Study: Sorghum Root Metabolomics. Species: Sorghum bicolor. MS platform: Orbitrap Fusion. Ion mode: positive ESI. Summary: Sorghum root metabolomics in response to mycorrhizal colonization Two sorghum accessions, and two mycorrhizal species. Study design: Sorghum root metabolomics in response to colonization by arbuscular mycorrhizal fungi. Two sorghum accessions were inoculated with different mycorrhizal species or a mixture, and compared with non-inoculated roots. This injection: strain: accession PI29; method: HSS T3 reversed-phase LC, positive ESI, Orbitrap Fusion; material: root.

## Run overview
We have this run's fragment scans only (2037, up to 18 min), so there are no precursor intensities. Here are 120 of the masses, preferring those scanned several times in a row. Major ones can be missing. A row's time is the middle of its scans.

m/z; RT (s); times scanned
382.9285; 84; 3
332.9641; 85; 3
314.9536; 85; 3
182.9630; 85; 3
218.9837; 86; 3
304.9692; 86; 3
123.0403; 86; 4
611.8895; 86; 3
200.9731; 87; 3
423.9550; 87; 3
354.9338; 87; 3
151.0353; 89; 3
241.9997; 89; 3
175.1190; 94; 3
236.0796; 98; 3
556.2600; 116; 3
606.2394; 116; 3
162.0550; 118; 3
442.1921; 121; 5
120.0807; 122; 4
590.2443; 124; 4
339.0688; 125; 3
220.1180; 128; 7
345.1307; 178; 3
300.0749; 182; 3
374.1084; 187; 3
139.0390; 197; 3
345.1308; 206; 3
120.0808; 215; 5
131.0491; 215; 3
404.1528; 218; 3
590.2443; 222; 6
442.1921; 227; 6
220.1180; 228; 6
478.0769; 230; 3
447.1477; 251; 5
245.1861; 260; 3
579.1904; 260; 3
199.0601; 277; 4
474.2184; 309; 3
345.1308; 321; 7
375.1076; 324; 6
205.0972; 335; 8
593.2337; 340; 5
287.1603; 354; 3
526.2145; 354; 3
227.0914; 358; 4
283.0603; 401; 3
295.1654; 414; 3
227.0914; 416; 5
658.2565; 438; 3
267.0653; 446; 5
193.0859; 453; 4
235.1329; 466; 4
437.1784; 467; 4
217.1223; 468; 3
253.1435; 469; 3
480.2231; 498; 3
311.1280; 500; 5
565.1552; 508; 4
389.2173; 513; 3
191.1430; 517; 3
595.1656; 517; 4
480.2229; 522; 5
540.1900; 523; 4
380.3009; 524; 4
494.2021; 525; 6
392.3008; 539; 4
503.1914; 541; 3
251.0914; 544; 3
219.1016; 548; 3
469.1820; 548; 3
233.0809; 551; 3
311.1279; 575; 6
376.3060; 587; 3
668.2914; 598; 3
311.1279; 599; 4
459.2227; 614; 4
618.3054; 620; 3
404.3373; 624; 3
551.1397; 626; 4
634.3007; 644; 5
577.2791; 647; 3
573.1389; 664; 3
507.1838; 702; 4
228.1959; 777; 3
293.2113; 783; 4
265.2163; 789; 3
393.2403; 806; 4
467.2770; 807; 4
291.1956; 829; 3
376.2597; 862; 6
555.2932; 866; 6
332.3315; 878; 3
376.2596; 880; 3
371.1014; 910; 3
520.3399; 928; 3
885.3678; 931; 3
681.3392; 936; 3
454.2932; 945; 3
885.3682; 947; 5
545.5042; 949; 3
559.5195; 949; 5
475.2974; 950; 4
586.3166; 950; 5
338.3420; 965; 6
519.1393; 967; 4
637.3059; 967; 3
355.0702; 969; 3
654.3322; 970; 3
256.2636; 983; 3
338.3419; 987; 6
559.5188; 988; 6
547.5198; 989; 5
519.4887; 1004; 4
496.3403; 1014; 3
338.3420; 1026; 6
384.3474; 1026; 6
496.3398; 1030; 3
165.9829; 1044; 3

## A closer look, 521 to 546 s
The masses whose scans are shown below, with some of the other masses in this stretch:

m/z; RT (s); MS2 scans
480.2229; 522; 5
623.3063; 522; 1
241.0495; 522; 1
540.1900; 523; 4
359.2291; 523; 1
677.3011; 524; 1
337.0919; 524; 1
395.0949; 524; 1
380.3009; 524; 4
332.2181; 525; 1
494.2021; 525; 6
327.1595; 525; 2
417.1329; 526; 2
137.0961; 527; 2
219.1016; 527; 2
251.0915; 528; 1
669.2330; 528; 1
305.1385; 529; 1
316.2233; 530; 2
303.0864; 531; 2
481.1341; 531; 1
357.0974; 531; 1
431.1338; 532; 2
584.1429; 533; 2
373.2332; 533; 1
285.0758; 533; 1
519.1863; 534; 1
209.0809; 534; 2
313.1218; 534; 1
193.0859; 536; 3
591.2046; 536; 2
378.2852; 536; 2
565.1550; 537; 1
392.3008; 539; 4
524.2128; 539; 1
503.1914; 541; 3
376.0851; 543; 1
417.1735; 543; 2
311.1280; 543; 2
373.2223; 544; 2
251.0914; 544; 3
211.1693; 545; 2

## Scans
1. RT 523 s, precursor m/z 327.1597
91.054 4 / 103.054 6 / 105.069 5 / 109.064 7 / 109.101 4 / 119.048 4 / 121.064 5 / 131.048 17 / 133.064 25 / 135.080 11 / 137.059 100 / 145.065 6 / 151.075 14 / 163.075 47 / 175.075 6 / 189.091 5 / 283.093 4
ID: Composition C20H23O4+; not identified further. Estimated probability 1.00.
Peak assignments:
m/z 103.054 C8H7+
m/z 105.069 C8H9+
m/z 109.064 C7H9O+
m/z 109.101 C8H13+
m/z 119.048 C8H7O+
m/z 121.064 C8H9O+
m/z 131.048 C9H7O+ loss of C11H16O3
m/z 133.064 C9H9O+ loss of C11H14O3
m/z 135.080 C9H11O+ loss of C11H12O3
m/z 137.059 C8H9O2+ loss of C12H14O2
m/z 145.065 C10H9O+ loss of C10H14O3
m/z 151.075 C9H11O2+ loss of C11H12O2
m/z 163.075 C10H11O2+ loss of C10H12O2
m/z 175.075 C11H11O2+ loss of C9H12O2
m/z 189.091 C12H13O2+ loss of C8H10O2

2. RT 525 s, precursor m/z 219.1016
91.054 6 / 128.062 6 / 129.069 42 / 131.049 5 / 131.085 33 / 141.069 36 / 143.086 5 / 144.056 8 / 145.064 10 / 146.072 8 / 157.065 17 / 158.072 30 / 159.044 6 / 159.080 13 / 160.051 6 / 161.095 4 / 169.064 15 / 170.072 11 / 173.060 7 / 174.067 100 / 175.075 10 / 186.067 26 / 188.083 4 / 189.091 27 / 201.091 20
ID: Composition C13H15O3+; not identified further. Estimated probability 1.00.
Peak assignments:
m/z 91.054 C7H7+ loss of C6H8O3
m/z 129.069 C10H9+ loss of C3H6O3
m/z 131.049 C9H7O+ loss of C4H8O2
m/z 131.085 C10H11+ loss of C3H4O3
m/z 141.069 C11H9+ loss of C2H6O3
m/z 143.086 C11H11+ loss of C2H4O3
m/z 145.064 C10H9O+ loss of C3H6O2
m/z 157.065 C11H9O+ loss of C2H6O2
m/z 158.072 C11H10O+•
m/z 159.080 C11H11O+ loss of C2H4O2
m/z 161.095 C11H13O+ loss of C2H2O2
m/z 169.064 C12H9O+
m/z 170.072 C12H10O+•
m/z 173.060 C11H9O2+ loss of C2H6O
m/z 174.067 C11H10O2+•
m/z 175.075 C11H11O2+ loss of C2H4O
m/z 186.067 C12H10O2+•
m/z 189.091 C12H13O2+ loss of CH2O
m/z 201.091 C13H13O2+ loss of H2O

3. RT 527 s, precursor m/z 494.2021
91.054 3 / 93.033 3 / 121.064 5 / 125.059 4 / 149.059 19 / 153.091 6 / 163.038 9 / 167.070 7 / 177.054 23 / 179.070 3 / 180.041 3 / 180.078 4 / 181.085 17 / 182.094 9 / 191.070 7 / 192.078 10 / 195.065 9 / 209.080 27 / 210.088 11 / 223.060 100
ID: Likely formula C24H28O10 ([M+NH4]+, ion C24H32NO10+). Estimated probability 0.99.
Peak assignments:
m/z 121.064 C8H9O+
m/z 149.059 C9H9O2+
m/z 153.091 C9H13O2+
m/z 163.038 C9H7O3+
m/z 167.070 C9H11O3+
m/z 177.054 C10H9O3+
m/z 181.085 C10H13O3+
m/z 191.070 C11H11O3+
m/z 192.078 C11H12O3+•
m/z 195.065 C10H11O4+
m/z 209.080 C11H13O4+
m/z 210.088 C11H14O4+•
m/z 223.060 C11H11O5+
Ranked candidates for C24H28O10 [M+NH4]+:
COc1cc(C(=O)C(COC(C)=O)Oc2c(OC)cc(C)cc2OC)cc(OC)c1OC(C)=O, p=0.08
COc1cc(C(OC(C)=O)C(C)Oc2c(OC)cc(C=CC(=O)O)cc2OC)cc(OC)c1O (in silico), p=0.04
none of these, p=0.88

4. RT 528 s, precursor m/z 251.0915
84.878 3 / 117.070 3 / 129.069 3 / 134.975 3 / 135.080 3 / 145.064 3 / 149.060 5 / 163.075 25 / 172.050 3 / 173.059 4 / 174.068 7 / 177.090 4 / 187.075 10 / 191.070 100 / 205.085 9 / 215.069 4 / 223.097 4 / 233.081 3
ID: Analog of Pyrenocine A (CC=CC(=O)c1c(OC)cc(=O)oc1C); mass difference +42.0106, +C2H2O. (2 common, 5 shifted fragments) So [M+H]+ of C13H14O5. The link is tentative.
Peak assignments:
m/z 135.080 C9H11O+ loss of C4H4O4
m/z 145.064 C10H9O+ loss of C3H6O4
m/z 149.060 C9H9O2+ loss of C4H6O3
m/z 163.075 C10H11O2+ loss of C3H4O3
m/z 173.059 C11H9O2+ loss of C2H6O3
m/z 177.090 C11H13O2+ loss of C2H2O3
m/z 187.075 C12H11O2+ loss of CH2O2 + H2O
m/z 191.070 C11H11O3+ loss of C2H4O2
m/z 205.085 C12H13O3+ loss of CH2O2
m/z 223.097 C12H15O4+ loss of CO

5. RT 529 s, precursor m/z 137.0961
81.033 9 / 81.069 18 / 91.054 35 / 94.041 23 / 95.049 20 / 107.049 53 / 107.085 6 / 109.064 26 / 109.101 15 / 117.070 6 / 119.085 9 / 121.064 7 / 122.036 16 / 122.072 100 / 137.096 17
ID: Composition C9H13O+; not identified further. Estimated probability 1.00.
Peak assignments:
m/z 81.033 C5H5O+ loss of C4H8
m/z 81.069 C6H9+ loss of C3H4O
m/z 91.054 C7H7+ loss of C2H6O
m/z 94.041 C6H6O+•
m/z 95.049 C6H7O+ loss of C3H6
m/z 107.049 C7H7O+ loss of C2H6
m/z 107.085 C8H11+ loss of CH2O
m/z 109.064 C7H9O+ loss of C2H4
m/z 109.101 C8H13+ loss of CO
m/z 119.085 C9H11+ loss of H2O
m/z 121.064 C8H9O+ loss of CH4
m/z 122.072 C8H10O+•
m/z 137.096 C9H13O+ precursor

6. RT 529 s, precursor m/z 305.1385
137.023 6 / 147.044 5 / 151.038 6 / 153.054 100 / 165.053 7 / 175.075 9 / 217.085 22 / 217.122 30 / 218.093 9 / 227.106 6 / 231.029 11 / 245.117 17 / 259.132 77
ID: Composition C17H21O5+; not identified further. Estimated probability 1.00.
Peak assignments:
m/z 137.023 C7H5O3+ loss of C10H16O2
m/z 147.044 C9H7O2+ loss of C8H14O3
m/z 151.038 C8H7O3+ loss of C9H14O2
m/z 153.054 C8H9O3+ loss of C9H12O2
m/z 165.053 C9H9O3+ loss of C8H12O2
m/z 175.075 C11H11O2+ loss of C6H10O3
m/z 217.085 C13H13O3+ loss of C4H8O2
m/z 217.122 C14H17O2+ loss of C3H4O3
m/z 227.106 C15H15O2+ loss of C2H6O3
m/z 245.117 C15H17O3+ loss of C2H4O2
m/z 259.132 C16H19O3+ loss of CH2O2

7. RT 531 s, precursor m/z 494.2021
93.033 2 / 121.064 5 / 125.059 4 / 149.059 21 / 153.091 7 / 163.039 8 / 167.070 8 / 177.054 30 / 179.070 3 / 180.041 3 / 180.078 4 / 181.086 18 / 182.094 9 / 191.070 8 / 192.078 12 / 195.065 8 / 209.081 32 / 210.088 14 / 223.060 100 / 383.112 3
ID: Likely formula C24H28O10 ([M+NH4]+, ion C24H32NO10+). Estimated probability 0.99.
Peak assignments:
m/z 121.064 C8H9O+
m/z 125.059 C7H9O2+
m/z 149.059 C9H9O2+
m/z 153.091 C9H13O2+
m/z 163.039 C9H7O3+
m/z 167.070 C9H11O3+
m/z 177.054 C10H9O3+
m/z 181.086 C10H13O3+
m/z 191.070 C11H11O3+
m/z 192.078 C11H12O3+•
m/z 195.065 C10H11O4+
m/z 209.081 C11H13O4+
m/z 210.088 C11H14O4+•
m/z 223.060 C11H11O5+
Ranked candidates for C24H28O10 [M+NH4]+:
COc1cc(C(=O)C(COC(C)=O)Oc2c(OC)cc(C)cc2OC)cc(OC)c1OC(C)=O, p=0.08
COc1cc(C(OC(C)=O)C(C)Oc2c(OC)cc(C=CC(=O)O)cc2OC)cc(OC)c1O (in silico), p=0.04
none of these, p=0.88

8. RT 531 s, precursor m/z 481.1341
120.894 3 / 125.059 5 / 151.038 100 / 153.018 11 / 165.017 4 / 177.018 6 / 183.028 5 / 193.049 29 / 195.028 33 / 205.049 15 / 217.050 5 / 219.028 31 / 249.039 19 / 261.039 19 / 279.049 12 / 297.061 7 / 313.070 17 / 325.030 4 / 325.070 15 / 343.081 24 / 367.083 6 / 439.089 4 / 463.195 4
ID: Likely formula C22H24O12 ([M+H]+, ion C22H25O12+). Estimated probability 0.98.
Peak assignments:
m/z 125.059 C7H9O2+
m/z 151.038 C8H7O3+
m/z 153.018 C7H5O4+
m/z 177.018 C9H5O4+
m/z 183.028 C8H7O5+
m/z 193.049 C10H9O4+
m/z 195.028 C9H7O5+
m/z 205.049 C11H9O4+
m/z 219.028 C11H7O5+
m/z 261.039 C13H9O6+
m/z 279.049 C13H11O7+
m/z 313.070 C17H13O6+ loss of C5H12O6
m/z 343.081 C18H15O7+ loss of C4H10O5

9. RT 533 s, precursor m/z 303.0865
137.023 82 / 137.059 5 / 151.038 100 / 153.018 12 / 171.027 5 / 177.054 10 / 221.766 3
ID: Likely formula C16H14O6 ([M+H]+, ion C16H15O6+). Estimated probability 0.99.
Peak assignments:
m/z 137.023 C7H5O3+ loss of C9H10O3
m/z 137.059 C8H9O2+ loss of C8H6O4
m/z 151.038 C8H7O3+ loss of C8H8O3
m/z 153.018 C7H5O4+ loss of C9H10O2
m/z 177.054 C10H9O3+ loss of C6H6O3

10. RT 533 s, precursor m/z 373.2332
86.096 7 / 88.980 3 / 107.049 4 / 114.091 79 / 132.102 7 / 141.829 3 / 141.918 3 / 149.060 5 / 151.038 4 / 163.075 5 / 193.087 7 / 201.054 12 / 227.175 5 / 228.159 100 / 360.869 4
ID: Likely formula C18H32N2O6 ([M+H]+, ion C18H33N2O6+). Estimated probability 0.93.
Peak assignments:
m/z 86.096 C5H12N+
m/z 107.049 C7H7O+
m/z 114.091 C6H12NO+
m/z 132.102 C6H14NO2+
m/z 149.060 C9H9O2+
m/z 151.038 C8H7O3+
m/z 163.075 C10H11O2+
m/z 201.054 C12H9O3+
m/z 227.175 C12H23N2O2+ loss of C6H10O4
m/z 228.159 C12H22NO3+ loss of C6H11NO3

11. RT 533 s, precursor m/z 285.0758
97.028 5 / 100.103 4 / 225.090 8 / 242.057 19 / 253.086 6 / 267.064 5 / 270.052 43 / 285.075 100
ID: Composition C16H13O5+; not identified further. Possibly formed in the source. Estimated probability 1.00.
Peak assignments:
m/z 97.028 C5H5O2+ loss of C11H8O3
m/z 242.057 C14H10O4+•
m/z 267.064 C16H11O4+ loss of H2O
m/z 270.052 C15H10O5+•
m/z 285.075 C16H13O5+ precursor

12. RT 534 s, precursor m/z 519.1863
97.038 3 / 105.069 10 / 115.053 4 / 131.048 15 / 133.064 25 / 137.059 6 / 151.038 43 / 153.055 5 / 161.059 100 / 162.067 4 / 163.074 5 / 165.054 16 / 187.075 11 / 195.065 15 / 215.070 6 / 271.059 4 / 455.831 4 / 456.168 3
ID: Composition C26H31O11+; not identified further. Estimated probability 0.98.
Peak assignments:
m/z 105.069 C8H9+
m/z 131.048 C9H7O+
m/z 133.064 C9H9O+
m/z 137.059 C8H9O2+
m/z 151.038 C8H7O3+
m/z 153.055 C8H9O3+
m/z 161.059 C10H9O2+
m/z 163.074 C10H11O2+
m/z 165.054 C9H9O3+
m/z 187.075 C12H11O2+
m/z 195.065 C10H11O4+
m/z 215.070 C13H11O3+
m/z 271.059 C15H11O5+

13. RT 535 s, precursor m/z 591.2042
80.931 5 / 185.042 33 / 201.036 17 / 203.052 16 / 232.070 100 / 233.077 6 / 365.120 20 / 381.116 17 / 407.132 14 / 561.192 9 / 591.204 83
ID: Likely formula C27H36O13 ([M+Na]+, ion C27H36NaO13+). Estimated probability 0.96.
Peak assignments:
m/z 185.042 C6H10NaO5+
m/z 201.036 C6H10NaO6+
m/z 203.052 C6H12NaO6+
m/z 232.070 C11H13NaO4+•
m/z 233.077 C11H14NaO4+
m/z 365.120 C16H22NaO8+
m/z 381.116 C18H21O9+
m/z 407.132 C20H23O9+ loss of C7H13NaO4
m/z 561.192 C26H34NaO12+ loss of CH2O
m/z 591.204 C27H36NaO13+ precursor
Ranked candidates for C27H36O13 [M+Na]+:
Guaiacylglycerol beta-sinapyl ether 7-O-glucoside, COc1cc(C(OC2OC(CO)C(O)C(O)C2O)C(CO)Oc2c(OC)cc(C=CCO)cc2OC)ccc1O, p=0.11
COc1cc(C(O)C(COC2OC(CO)C(O)C(O)C2O)Oc2c(OC)cc(C=CCO)cc2OC)ccc1O, p=0.07
Citrusin B, COc1cc(C(O)C(CO)Oc2c(OC)cc(C=CCO)cc2OC)ccc1OC1OC(CO)C(O)C(O)C1O, p=0.06
none of these, p=0.76

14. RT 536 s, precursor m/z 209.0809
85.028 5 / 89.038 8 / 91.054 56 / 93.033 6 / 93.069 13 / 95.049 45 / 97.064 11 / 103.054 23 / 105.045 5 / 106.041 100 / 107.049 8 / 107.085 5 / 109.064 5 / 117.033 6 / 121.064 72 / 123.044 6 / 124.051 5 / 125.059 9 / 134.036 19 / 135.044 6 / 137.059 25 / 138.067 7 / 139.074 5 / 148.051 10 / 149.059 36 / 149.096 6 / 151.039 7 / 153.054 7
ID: Composition C11H13O4+; not identified further. Estimated probability 1.00.
Peak assignments:
m/z 85.028 C4H5O2+ loss of C7H8O2
m/z 89.038 C7H5+ loss of C4H8O4
m/z 91.054 C7H7+ loss of C4H6O4
m/z 93.033 C6H5O+ loss of C5H8O3
m/z 93.069 C7H9+ loss of C4H4O4
m/z 95.049 C6H7O+ loss of C5H6O3
m/z 97.064 C6H9O+ loss of C5H4O3
m/z 103.054 C8H7+ loss of C3H6O4
m/z 106.041 C7H6O+•
m/z 107.049 C7H7O+ loss of C4H6O3
m/z 107.085 C8H11+ loss of C3H2O4
m/z 109.064 C7H9O+ loss of C4H4O3
m/z 117.033 C8H5O+ loss of C3H8O3
m/z 121.064 C8H9O+ loss of C3H4O3
m/z 123.044 C7H7O2+ loss of C4H6O2
m/z 125.059 C7H9O2+ loss of C4H4O2
m/z 134.036 C8H6O2+•
m/z 135.044 C8H7O2+ loss of C3H6O2
m/z 137.059 C8H9O2+ loss of C3H4O2
m/z 139.074 C8H11O2+ loss of C3H2O2
m/z 149.059 C9H9O2+ loss of C2H4O2
m/z 151.039 C8H7O3+ loss of C3H6O
m/z 153.054 C8H9O3+ loss of C3H4O

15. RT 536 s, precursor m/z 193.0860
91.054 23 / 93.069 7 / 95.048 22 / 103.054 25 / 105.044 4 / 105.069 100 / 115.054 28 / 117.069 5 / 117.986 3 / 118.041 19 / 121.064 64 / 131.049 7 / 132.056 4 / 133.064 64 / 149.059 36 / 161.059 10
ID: Composition C11H13O3+; not identified further. Possibly formed in the source. Estimated probability 1.00.
Peak assignments:
m/z 91.054 C7H7+ loss of C4H6O3
m/z 93.069 C7H9+ loss of C4H4O3
m/z 95.048 C6H7O+ loss of C5H6O2
m/z 103.054 C8H7+ loss of C3H6O3
m/z 105.069 C8H9+ loss of C3H4O3
m/z 115.054 C9H7+ loss of C2H6O3
m/z 117.069 C9H9+ loss of C2H4O3
m/z 118.041 C8H6O+•
m/z 121.064 C8H9O+ loss of C3H4O2
m/z 131.049 C9H7O+ loss of C2H6O2
m/z 133.064 C9H9O+ loss of C2H4O2
m/z 149.059 C9H9O2+ loss of C2H4O
m/z 161.059 C10H9O2+ loss of CH4O

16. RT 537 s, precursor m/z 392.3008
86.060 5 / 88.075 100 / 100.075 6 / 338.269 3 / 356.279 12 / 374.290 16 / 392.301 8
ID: Likely formula C20H41NO6 ([M+H]+, ion C20H42NO6+). Estimated probability 0.90.
Peak assignments:
m/z 86.060 C4H8NO+
m/z 88.075 C4H10NO+
m/z 100.075 C5H10NO+
m/z 356.279 C20H38NO4+ loss of 2 H2O
m/z 392.301 C20H42NO6+ precursor

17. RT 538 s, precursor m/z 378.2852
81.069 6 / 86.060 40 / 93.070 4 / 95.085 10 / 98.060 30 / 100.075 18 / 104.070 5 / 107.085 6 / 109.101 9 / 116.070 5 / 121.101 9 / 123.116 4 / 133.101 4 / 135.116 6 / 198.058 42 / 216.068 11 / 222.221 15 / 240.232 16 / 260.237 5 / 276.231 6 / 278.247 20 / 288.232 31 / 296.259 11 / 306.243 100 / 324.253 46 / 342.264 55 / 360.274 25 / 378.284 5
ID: Likely formula C19H39NO6 ([M+H]+, ion C19H40NO6+).

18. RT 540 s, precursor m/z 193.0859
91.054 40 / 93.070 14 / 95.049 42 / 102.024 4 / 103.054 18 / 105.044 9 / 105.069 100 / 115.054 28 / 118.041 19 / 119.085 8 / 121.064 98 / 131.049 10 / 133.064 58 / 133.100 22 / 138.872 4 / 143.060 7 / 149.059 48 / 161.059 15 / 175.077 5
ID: Composition C11H13O3+; not identified further. Estimated probability 1.00.
Peak assignments:
m/z 91.054 C7H7+ loss of C4H6O3
m/z 93.070 C7H9+ loss of C4H4O3
m/z 95.049 C6H7O+ loss of C5H6O2
m/z 103.054 C8H7+ loss of C3H6O3
m/z 105.069 C8H9+ loss of C3H4O3
m/z 115.054 C9H7+ loss of C2H6O3
m/z 118.041 C8H6O+•
m/z 119.085 C9H11+ loss of C2H2O3
m/z 121.064 C8H9O+ loss of C3H4O2
m/z 131.049 C9H7O+ loss of C2H6O2
m/z 133.064 C9H9O+ loss of C2H4O2
m/z 149.059 C9H9O2+ loss of C2H4O
m/z 161.059 C10H9O2+ loss of CH4O

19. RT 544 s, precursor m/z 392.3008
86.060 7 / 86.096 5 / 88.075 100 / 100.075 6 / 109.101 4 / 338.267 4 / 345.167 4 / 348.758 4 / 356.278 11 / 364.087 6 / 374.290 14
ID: Likely formula C20H41NO6 ([M+H]+, ion C20H42NO6+). Estimated probability 0.90.
Peak assignments:
m/z 86.060 C4H8NO+
m/z 86.096 C5H12N+
m/z 88.075 C4H10NO+
m/z 100.075 C5H10NO+
m/z 109.101 C8H13+
m/z 338.267 C20H36NO3+ loss of 3 H2O
m/z 356.278 C20H38NO4+ loss of 2 H2O

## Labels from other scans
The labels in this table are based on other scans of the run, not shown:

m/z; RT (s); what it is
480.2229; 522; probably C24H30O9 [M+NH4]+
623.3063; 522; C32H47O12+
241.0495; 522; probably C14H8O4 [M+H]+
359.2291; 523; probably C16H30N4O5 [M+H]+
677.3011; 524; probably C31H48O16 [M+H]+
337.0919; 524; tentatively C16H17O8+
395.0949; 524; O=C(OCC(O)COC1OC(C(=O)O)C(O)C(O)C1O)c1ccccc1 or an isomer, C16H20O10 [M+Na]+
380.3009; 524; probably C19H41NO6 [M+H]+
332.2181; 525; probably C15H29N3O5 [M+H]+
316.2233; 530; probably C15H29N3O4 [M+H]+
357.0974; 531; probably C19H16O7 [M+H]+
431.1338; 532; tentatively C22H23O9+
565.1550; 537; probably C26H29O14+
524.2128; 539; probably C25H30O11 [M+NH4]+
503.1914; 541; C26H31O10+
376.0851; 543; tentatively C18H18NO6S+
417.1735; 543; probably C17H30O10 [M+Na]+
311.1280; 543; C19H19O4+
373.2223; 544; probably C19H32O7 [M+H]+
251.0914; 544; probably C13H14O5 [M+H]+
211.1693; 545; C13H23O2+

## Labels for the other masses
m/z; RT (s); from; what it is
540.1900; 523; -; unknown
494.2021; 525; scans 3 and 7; probably C24H28O10 [M+NH4]+
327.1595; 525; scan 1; C20H23O4+
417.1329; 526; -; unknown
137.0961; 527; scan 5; C9H13O+
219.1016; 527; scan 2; C13H15O3+
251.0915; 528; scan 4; probably C13H14O5 [M+H]+
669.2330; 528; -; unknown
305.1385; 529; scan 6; C17H21O5+
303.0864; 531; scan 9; probably C16H14O6 [M+H]+
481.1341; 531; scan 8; probably C22H24O12 [M+H]+
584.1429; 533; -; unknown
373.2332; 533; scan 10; probably C18H32N2O6 [M+H]+
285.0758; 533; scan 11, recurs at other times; C16H13O5+ (perhaps background, or a peak's tail)
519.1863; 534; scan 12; C26H31O11+
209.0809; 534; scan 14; C11H13O4+
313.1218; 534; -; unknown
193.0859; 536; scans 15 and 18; C11H13O3+
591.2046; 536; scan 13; probably C27H36O13 [M+Na]+
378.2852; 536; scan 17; probably C19H39NO6 [M+H]+
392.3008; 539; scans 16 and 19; probably C20H41NO6 [M+H]+